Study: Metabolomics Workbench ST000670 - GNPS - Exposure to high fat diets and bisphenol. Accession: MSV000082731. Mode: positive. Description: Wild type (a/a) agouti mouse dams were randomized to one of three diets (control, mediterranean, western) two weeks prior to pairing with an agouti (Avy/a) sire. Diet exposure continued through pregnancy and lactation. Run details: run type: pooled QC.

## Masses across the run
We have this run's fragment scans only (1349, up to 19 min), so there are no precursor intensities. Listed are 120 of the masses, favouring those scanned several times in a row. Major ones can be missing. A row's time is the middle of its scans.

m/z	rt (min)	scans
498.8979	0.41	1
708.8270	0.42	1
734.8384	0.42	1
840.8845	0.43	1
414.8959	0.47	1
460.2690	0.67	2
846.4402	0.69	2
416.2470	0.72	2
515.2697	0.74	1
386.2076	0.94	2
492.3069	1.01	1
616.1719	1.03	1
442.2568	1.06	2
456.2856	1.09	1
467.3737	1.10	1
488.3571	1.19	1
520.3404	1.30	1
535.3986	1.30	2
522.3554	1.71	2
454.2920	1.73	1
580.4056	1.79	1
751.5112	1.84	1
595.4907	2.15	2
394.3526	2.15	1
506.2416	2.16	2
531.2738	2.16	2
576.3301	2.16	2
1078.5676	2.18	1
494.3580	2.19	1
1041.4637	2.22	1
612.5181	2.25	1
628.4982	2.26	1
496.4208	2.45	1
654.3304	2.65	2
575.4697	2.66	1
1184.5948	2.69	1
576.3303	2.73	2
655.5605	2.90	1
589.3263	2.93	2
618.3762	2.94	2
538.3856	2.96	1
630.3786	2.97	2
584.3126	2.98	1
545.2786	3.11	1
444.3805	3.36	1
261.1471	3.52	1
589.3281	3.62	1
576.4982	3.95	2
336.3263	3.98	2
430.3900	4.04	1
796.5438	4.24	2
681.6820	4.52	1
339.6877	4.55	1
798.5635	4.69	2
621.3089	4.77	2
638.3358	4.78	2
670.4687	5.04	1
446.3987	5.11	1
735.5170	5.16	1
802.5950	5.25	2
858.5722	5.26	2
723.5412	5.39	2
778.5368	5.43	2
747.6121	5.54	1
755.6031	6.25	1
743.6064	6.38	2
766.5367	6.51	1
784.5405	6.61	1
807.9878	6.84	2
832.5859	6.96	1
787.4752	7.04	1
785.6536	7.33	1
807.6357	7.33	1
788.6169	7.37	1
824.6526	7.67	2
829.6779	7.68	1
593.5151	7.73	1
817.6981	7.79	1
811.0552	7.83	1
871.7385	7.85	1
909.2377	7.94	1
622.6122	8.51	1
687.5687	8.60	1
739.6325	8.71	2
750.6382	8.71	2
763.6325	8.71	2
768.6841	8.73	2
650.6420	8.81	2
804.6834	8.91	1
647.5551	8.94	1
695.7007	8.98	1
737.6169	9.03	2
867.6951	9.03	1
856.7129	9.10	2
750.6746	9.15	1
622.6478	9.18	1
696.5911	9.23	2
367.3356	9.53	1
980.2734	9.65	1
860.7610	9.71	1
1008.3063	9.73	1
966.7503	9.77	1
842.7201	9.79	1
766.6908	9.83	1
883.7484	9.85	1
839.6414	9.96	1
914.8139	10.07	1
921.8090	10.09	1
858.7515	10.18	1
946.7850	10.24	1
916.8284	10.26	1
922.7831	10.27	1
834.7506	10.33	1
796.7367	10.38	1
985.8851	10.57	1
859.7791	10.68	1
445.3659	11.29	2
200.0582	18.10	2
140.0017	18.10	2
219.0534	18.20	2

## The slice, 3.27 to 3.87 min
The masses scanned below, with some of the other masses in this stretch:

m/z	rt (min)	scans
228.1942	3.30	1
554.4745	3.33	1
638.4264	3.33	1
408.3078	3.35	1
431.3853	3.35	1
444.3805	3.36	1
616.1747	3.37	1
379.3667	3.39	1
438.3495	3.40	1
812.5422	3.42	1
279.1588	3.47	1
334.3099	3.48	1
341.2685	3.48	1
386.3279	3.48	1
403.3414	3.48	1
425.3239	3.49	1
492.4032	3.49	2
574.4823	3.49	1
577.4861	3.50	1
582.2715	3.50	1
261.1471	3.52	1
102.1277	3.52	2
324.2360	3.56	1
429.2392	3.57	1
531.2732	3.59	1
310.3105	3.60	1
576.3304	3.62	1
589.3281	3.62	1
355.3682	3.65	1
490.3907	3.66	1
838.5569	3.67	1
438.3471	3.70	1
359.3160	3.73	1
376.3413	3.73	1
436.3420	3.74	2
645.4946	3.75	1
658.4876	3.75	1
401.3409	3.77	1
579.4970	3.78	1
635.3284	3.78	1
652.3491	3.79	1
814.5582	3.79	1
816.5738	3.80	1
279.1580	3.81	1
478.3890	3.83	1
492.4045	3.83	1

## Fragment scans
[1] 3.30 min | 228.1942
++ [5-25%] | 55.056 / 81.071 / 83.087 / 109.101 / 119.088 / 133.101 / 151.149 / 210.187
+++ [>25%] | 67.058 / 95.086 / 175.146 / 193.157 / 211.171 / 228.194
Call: Ion C13H26NO2+, likely [M+H]+ of C13H25NO2; structure open.

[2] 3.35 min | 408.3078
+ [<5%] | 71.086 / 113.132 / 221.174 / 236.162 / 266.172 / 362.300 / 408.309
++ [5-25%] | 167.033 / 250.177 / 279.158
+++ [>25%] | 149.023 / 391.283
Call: Ion C24H42NO4+, likely [M+NH4]+ of C24H38O4; structure open. Confidence 0.87.
Peak assignments:
- 408.309 C24H42NO4+ precursor
- 391.283 C24H39O4+
- 279.158 C16H23O4+
- 167.033 C8H7O4+
- 149.023 C8H5O3+

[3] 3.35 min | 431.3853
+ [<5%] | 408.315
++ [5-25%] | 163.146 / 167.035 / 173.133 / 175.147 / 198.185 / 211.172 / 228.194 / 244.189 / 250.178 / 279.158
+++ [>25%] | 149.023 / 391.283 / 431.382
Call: Small ions: 173.133 C13H17+.

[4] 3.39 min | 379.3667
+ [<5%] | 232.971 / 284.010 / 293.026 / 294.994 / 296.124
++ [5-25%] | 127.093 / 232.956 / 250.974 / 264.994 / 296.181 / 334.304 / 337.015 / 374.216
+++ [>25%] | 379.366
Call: Tentative composition C24H47N2O+. A better scan would help confirm this.

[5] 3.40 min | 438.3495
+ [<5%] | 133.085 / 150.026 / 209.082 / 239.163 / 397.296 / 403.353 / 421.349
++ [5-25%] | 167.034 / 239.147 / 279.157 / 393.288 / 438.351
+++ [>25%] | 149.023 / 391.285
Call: Tentative composition C26H46NO4+. What was isolated is the M+2 isotope of that ion. Confidence 0.68.

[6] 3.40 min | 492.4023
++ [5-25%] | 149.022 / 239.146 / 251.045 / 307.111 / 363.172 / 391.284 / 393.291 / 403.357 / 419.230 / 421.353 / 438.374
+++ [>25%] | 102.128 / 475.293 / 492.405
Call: Tentative composition C30H54NO4+. A better scan would help confirm this. Confidence 0.73.
Peak assignments:
- 492.405 C30H54NO4+ precursor
- 438.374 C30H48NO+
- 421.353 C26H47NO3+•
- 403.357 C27H47O2+
- 391.284 C24H39O4+
- 102.128 C6H16N+

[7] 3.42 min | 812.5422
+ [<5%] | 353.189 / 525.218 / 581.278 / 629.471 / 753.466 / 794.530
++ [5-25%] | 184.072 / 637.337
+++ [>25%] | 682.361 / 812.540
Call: Tentative composition C44H79NO10P+.

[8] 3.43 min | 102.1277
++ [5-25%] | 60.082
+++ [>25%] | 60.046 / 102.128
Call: Tentative composition C6H16N+.

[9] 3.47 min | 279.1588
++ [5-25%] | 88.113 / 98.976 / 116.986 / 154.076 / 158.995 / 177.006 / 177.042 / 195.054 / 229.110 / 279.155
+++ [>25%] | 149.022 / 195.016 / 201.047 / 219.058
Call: Tentative composition C16H23O4+. May be an in-source fragment. Some main peaks are unassigned, so the spectrum may be mixed.

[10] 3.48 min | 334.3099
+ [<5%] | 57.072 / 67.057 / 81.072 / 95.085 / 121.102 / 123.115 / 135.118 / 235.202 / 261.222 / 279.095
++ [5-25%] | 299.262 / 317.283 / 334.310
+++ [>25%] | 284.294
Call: The ion is C22H40NO+. Confidence 0.98.
Peak assignments:
- 334.310 C22H40NO+ precursor
- 317.283 C22H37O+
- 284.294 C18H38NO+

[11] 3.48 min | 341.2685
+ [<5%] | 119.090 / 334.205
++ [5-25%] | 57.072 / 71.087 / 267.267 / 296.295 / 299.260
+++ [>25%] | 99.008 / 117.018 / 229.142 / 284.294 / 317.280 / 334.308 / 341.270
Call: Ion C20H37O4+, likely [M+H]+ of C20H36O4; structure open. Confidence 0.97.
Peak assignments:
- 341.270 C20H37O4+ precursor
- 299.260 C18H35O3+
- 267.267 C18H35O+
- 229.142 C12H21O4+
- 117.018 C4H5O4+
- 99.008 C4H3O3+
Possible structures for C20H36O4 [M+H]+ (probability):
- Bis(2-ethylhexyl), CCCCC(CC)COC(=O)C=CC(=O)OCC(CC)CCCC 24%
- 2-Butenedioic acid (2Z)-, dioctyl ester, CCCCCCCCOC(=O)C=CC(=O)OCCCCCCCC 20%
- bis(2,4,4-trimethylpentyl) (E)-but-2-enedioate, CC(COC(=O)C=CC(=O)OCC(C)CC(C)(C)C)CC(C)(C)C 7%
- bis(6-methylheptyl) (Z)-but-2-enedioate, CC(C)CCCCCOC(=O)C=CC(=O)OCCCCCC(C)C 6%
- something else 43%

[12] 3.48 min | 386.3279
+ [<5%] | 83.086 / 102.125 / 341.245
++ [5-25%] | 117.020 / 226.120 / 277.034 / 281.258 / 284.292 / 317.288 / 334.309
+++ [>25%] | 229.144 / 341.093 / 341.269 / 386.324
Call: Tentative composition C22H44NO4+. A better scan would help confirm this.

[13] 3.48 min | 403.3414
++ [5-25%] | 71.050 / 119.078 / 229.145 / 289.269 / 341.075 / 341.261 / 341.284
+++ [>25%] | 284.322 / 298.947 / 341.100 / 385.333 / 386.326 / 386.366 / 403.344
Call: The ion is C23H47O5+. A better scan would help confirm this. Some main peaks are unassigned, so the spectrum may be mixed.

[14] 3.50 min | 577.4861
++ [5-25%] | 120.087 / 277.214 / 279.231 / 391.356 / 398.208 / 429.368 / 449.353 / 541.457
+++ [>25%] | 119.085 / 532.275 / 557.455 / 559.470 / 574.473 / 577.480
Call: Tentative composition C36H65O5+. A better scan would help confirm this.

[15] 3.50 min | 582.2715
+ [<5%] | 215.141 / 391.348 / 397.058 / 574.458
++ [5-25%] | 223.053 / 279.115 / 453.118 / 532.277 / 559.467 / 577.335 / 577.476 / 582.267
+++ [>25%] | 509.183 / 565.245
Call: Tentative composition C29H46NO7P2+. Confidence 0.59.
Peak assignments:
- 565.245 C29H43O7P2+
- 509.183 C25H35O7P2+
- 279.115 C15H20O3P+
- 223.053 C11H12O3P+

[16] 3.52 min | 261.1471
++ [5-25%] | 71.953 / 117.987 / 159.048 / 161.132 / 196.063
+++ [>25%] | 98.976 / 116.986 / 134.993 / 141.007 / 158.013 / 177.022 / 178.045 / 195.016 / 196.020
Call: Tentative composition C16H21O3+. A better scan would help confirm this. Some main peaks are unassigned, so the spectrum may be mixed.

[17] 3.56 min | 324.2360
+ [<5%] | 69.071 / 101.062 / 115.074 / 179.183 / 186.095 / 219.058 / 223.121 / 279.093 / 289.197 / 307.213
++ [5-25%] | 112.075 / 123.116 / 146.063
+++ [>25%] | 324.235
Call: Tentative composition C19H34NOS+. Confidence 0.59.
Peak assignments:
- 324.235 C19H34NOS+ precursor
- 289.197 C19H29S+
- 186.095 C9H16NOS+
- 146.063 C6H12NOS+
- 123.116 C9H15+
- 112.075 C6H10NO+

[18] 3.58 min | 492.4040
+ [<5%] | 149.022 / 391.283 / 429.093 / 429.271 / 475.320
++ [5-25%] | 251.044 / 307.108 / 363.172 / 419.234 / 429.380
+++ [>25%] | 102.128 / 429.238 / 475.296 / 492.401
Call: Tentative composition C30H54NO4+. A better scan would help confirm this. Confidence 0.78.
Peak assignments:
- 492.401 C30H54NO4+ precursor
- 102.128 C6H16N+

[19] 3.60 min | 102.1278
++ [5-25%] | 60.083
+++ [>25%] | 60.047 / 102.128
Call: Tentative composition C6H16N+.

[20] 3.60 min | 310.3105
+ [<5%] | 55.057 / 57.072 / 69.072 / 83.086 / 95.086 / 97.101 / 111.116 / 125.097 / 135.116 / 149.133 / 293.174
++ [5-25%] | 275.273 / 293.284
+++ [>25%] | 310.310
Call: A weak lead: FA 20:1 amide, C20H39NO, [M+H]+. Confidence 0.59.
Peak assignments:
- 310.310 C20H40NO+ precursor
- 293.284 C20H37O+
- 275.273 C20H35+
- 149.133 C11H17+
- 135.116 C10H15+
- 125.097 C8H13O+
- 111.116 C8H15+
- 97.101 C7H13+
- 95.086 C7H11+
- 83.086 C6H11+

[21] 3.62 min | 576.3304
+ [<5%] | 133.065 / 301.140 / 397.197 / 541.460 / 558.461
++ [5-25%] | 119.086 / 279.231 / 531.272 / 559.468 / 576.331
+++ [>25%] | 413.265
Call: Mass differences fit C2H7N to 531.272. Small ions: 119.086 C9H11+. Ranked ion formulas (unconfirmed): C28H51NO9P+, score 0.31.

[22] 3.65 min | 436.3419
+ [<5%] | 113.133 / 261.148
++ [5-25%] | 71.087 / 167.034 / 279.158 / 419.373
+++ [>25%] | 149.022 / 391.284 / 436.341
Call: Ion C26H46NO4+, likely [M+NH4]+ of C26H42O4; structure open. Confidence 0.94.
Peak assignments:
- 436.341 C26H46NO4+ precursor
- 391.284 C24H39O4+
- 279.158 C16H23O4+
- 167.034 C8H7O4+
- 149.022 C8H5O3+

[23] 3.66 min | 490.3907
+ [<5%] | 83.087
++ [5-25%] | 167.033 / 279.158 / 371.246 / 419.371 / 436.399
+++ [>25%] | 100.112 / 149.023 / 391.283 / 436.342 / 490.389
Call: Tentative composition C30H52NO4+. Confidence 0.66.
Peak assignments:
- 490.389 C30H52NO4+ precursor
- 436.342 C26H46NO4+
- 391.283 C24H39O4+
- 279.158 C16H23O4+
- 167.033 C8H7O4+
- 149.023 C8H5O3+
- 100.112 C6H14N+

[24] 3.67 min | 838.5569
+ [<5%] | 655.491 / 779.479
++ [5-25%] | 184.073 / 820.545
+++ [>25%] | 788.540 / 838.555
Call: A weak lead: PC 38:6;O2, C46H80NO10P, [M+H]+. Confidence 0.61.
Peak assignments:
- 838.555 C46H81NO10P+ precursor
- 820.545 C46H79NO9P+
- 788.540 C42H79NO10P+
- 184.073 C5H15NO4P+

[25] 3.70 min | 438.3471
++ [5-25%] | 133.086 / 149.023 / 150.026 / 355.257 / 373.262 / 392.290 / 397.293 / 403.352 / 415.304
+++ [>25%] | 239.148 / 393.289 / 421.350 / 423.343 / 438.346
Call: Tentative composition C26H46NO4+. What was isolated is the M+2 isotope of that ion.

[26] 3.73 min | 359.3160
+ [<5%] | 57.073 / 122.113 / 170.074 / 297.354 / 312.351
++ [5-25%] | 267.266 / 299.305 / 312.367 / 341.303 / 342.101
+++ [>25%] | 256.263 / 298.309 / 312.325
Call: The ion is C21H43O4+. A better scan would help confirm this.

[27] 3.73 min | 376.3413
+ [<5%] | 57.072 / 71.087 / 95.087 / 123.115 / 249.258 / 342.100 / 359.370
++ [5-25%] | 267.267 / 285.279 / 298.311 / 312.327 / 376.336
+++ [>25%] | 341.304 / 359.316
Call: Ion C21H46NO4+, likely [M+NH4]+ of C21H42O4; structure open. Confidence 0.99.
Peak assignments:
- 359.316 C21H43O4+
- 341.304 C21H41O3+
- 312.327 C20H42NO+
- 298.311 C19H40NO+
- 285.279 C18H37O2+
- 267.267 C18H35O+

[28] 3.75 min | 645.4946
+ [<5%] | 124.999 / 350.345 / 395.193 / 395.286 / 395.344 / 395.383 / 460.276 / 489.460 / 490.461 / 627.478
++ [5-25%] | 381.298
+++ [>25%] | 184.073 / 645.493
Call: Fragments are those of a sphingomyelin. Mass fits SM 30:2;O2, C35H69N2O6P, as [M+H]+.
Peak assignments:
- 645.493 C35H70N2O6P+ precursor
- 490.461 C32H60NO2+
- 184.073 C5H15NO4P+

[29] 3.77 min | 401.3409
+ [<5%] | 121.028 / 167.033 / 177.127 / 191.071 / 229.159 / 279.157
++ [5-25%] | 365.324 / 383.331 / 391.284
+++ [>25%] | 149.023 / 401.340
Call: The ion is C27H45O2+.

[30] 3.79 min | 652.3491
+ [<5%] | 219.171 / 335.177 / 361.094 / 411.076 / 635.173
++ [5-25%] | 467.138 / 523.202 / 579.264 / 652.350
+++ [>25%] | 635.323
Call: Tentative composition C34H56NO7P2+. Confidence 0.57.
Peak assignments:
- 652.350 C34H56NO7P2+ precursor
- 635.323 C34H53O7P2+
- 579.264 C30H45O7P2+
- 523.202 C26H37O7P2+
- 467.138 C22H29O7P2+

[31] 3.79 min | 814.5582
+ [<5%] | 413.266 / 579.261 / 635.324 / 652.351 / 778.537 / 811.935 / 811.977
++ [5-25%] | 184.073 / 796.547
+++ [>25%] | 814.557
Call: Tentative composition C44H81NO10P+. Confidence 0.83. Class: Glycerophospholipids.
Peak assignments:
- 814.557 C44H81NO10P+ precursor
- 796.547 C44H79NO9P+
- 778.537 C44H77NO8P+
- 184.073 C5H15NO4P+

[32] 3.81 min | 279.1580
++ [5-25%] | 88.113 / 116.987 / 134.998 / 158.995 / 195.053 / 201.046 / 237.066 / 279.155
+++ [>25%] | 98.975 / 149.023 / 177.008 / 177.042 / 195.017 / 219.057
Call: The ion is C16H23O4+. May be an in-source fragment. Some main peaks are unassigned, so the spectrum may be mixed.

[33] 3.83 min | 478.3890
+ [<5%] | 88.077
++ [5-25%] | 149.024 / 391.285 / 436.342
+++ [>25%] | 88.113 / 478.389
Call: Tentative composition C29H52NO4+. Confidence 0.83.
Peak assignments:
- 478.389 C29H52NO4+ precursor
- 436.342 C26H46NO4+
- 391.285 C24H39O4+
- 149.024 C8H5O3+
- 88.113 C5H14N+
- 88.077 C4H10NO+

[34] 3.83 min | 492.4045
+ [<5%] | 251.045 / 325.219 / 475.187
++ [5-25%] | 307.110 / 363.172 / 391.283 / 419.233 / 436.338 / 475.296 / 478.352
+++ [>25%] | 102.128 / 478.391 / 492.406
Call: Tentative composition C30H54NO4+. A better scan would help confirm this. Confidence 0.78.
Peak assignments:
- 492.406 C30H54NO4+ precursor
- 478.391 C29H52NO4+
- 391.283 C24H39O4+
- 102.128 C6H16N+

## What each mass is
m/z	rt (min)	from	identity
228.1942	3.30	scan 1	probably C13H25NO2 [M+H]+
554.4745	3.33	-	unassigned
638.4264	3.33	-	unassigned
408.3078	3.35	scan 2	probably C24H38O4 [M+NH4]+
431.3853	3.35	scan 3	unassigned
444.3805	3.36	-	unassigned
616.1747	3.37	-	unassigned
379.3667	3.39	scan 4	tentatively C24H47N2O+
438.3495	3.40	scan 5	perhaps an isotope peak of C26H46NO4+
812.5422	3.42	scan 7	tentatively C44H79NO10P+
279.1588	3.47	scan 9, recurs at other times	tentatively C16H23O4+ (the spectrum may be mixed) (perhaps background, or a peak's tail)
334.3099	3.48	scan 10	C22H40NO+
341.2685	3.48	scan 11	probably C20H36O4 [M+H]+
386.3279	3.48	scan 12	tentatively C22H44NO4+
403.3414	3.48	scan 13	probably C23H47O5+ (the spectrum may be mixed)
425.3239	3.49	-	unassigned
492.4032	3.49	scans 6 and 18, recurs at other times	tentatively C30H54NO4+ (perhaps background, or a peak's tail)
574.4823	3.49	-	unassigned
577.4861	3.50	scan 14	tentatively C36H65O5+
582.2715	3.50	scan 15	tentatively C29H46NO7P2+
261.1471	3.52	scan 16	tentatively C16H21O3+ (the spectrum may be mixed)
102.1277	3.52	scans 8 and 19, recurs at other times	tentatively C6H16N+ (perhaps background, or a peak's tail)
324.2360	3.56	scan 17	tentatively C19H34NOS+
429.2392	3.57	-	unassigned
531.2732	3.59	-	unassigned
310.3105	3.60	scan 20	tentatively FA 20:1 amide, C20H39NO [M+H]+
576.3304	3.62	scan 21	unassigned
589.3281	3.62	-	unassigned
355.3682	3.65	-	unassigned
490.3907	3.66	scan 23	tentatively C30H52NO4+
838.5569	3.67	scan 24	tentatively PC 38:6;O2, C46H80NO10P [M+H]+
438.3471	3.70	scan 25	perhaps an isotope peak of C26H46NO4+
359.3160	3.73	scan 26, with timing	probably [M+H]+ of the molecule that gives 376.3413 (C21H42O4)
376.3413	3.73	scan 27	probably C21H42O4 [M+NH4]+
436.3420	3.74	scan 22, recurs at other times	probably C26H42O4 [M+NH4]+ (perhaps background, or a peak's tail)
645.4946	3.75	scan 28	SM 30:2;O2, C35H69N2O6P [M+H]+
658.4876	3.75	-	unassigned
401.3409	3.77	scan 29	probably C27H45O2+
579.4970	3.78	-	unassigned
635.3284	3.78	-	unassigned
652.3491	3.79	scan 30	tentatively C34H56NO7P2+
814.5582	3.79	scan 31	tentatively C44H81NO10P+
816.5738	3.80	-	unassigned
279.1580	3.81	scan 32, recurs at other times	probably C16H23O4+ (the spectrum may be mixed) (perhaps background, or a peak's tail)
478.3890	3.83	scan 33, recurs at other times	tentatively C29H52NO4+ (perhaps background, or a peak's tail)
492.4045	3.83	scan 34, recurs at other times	tentatively C30H54NO4+ (perhaps background, or a peak's tail)

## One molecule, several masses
- At 3.73 min, 2 masses probably come from one molecule, C21H42O4: 376.3413 [M+NH4]+ and 359.3160 [M+H]+.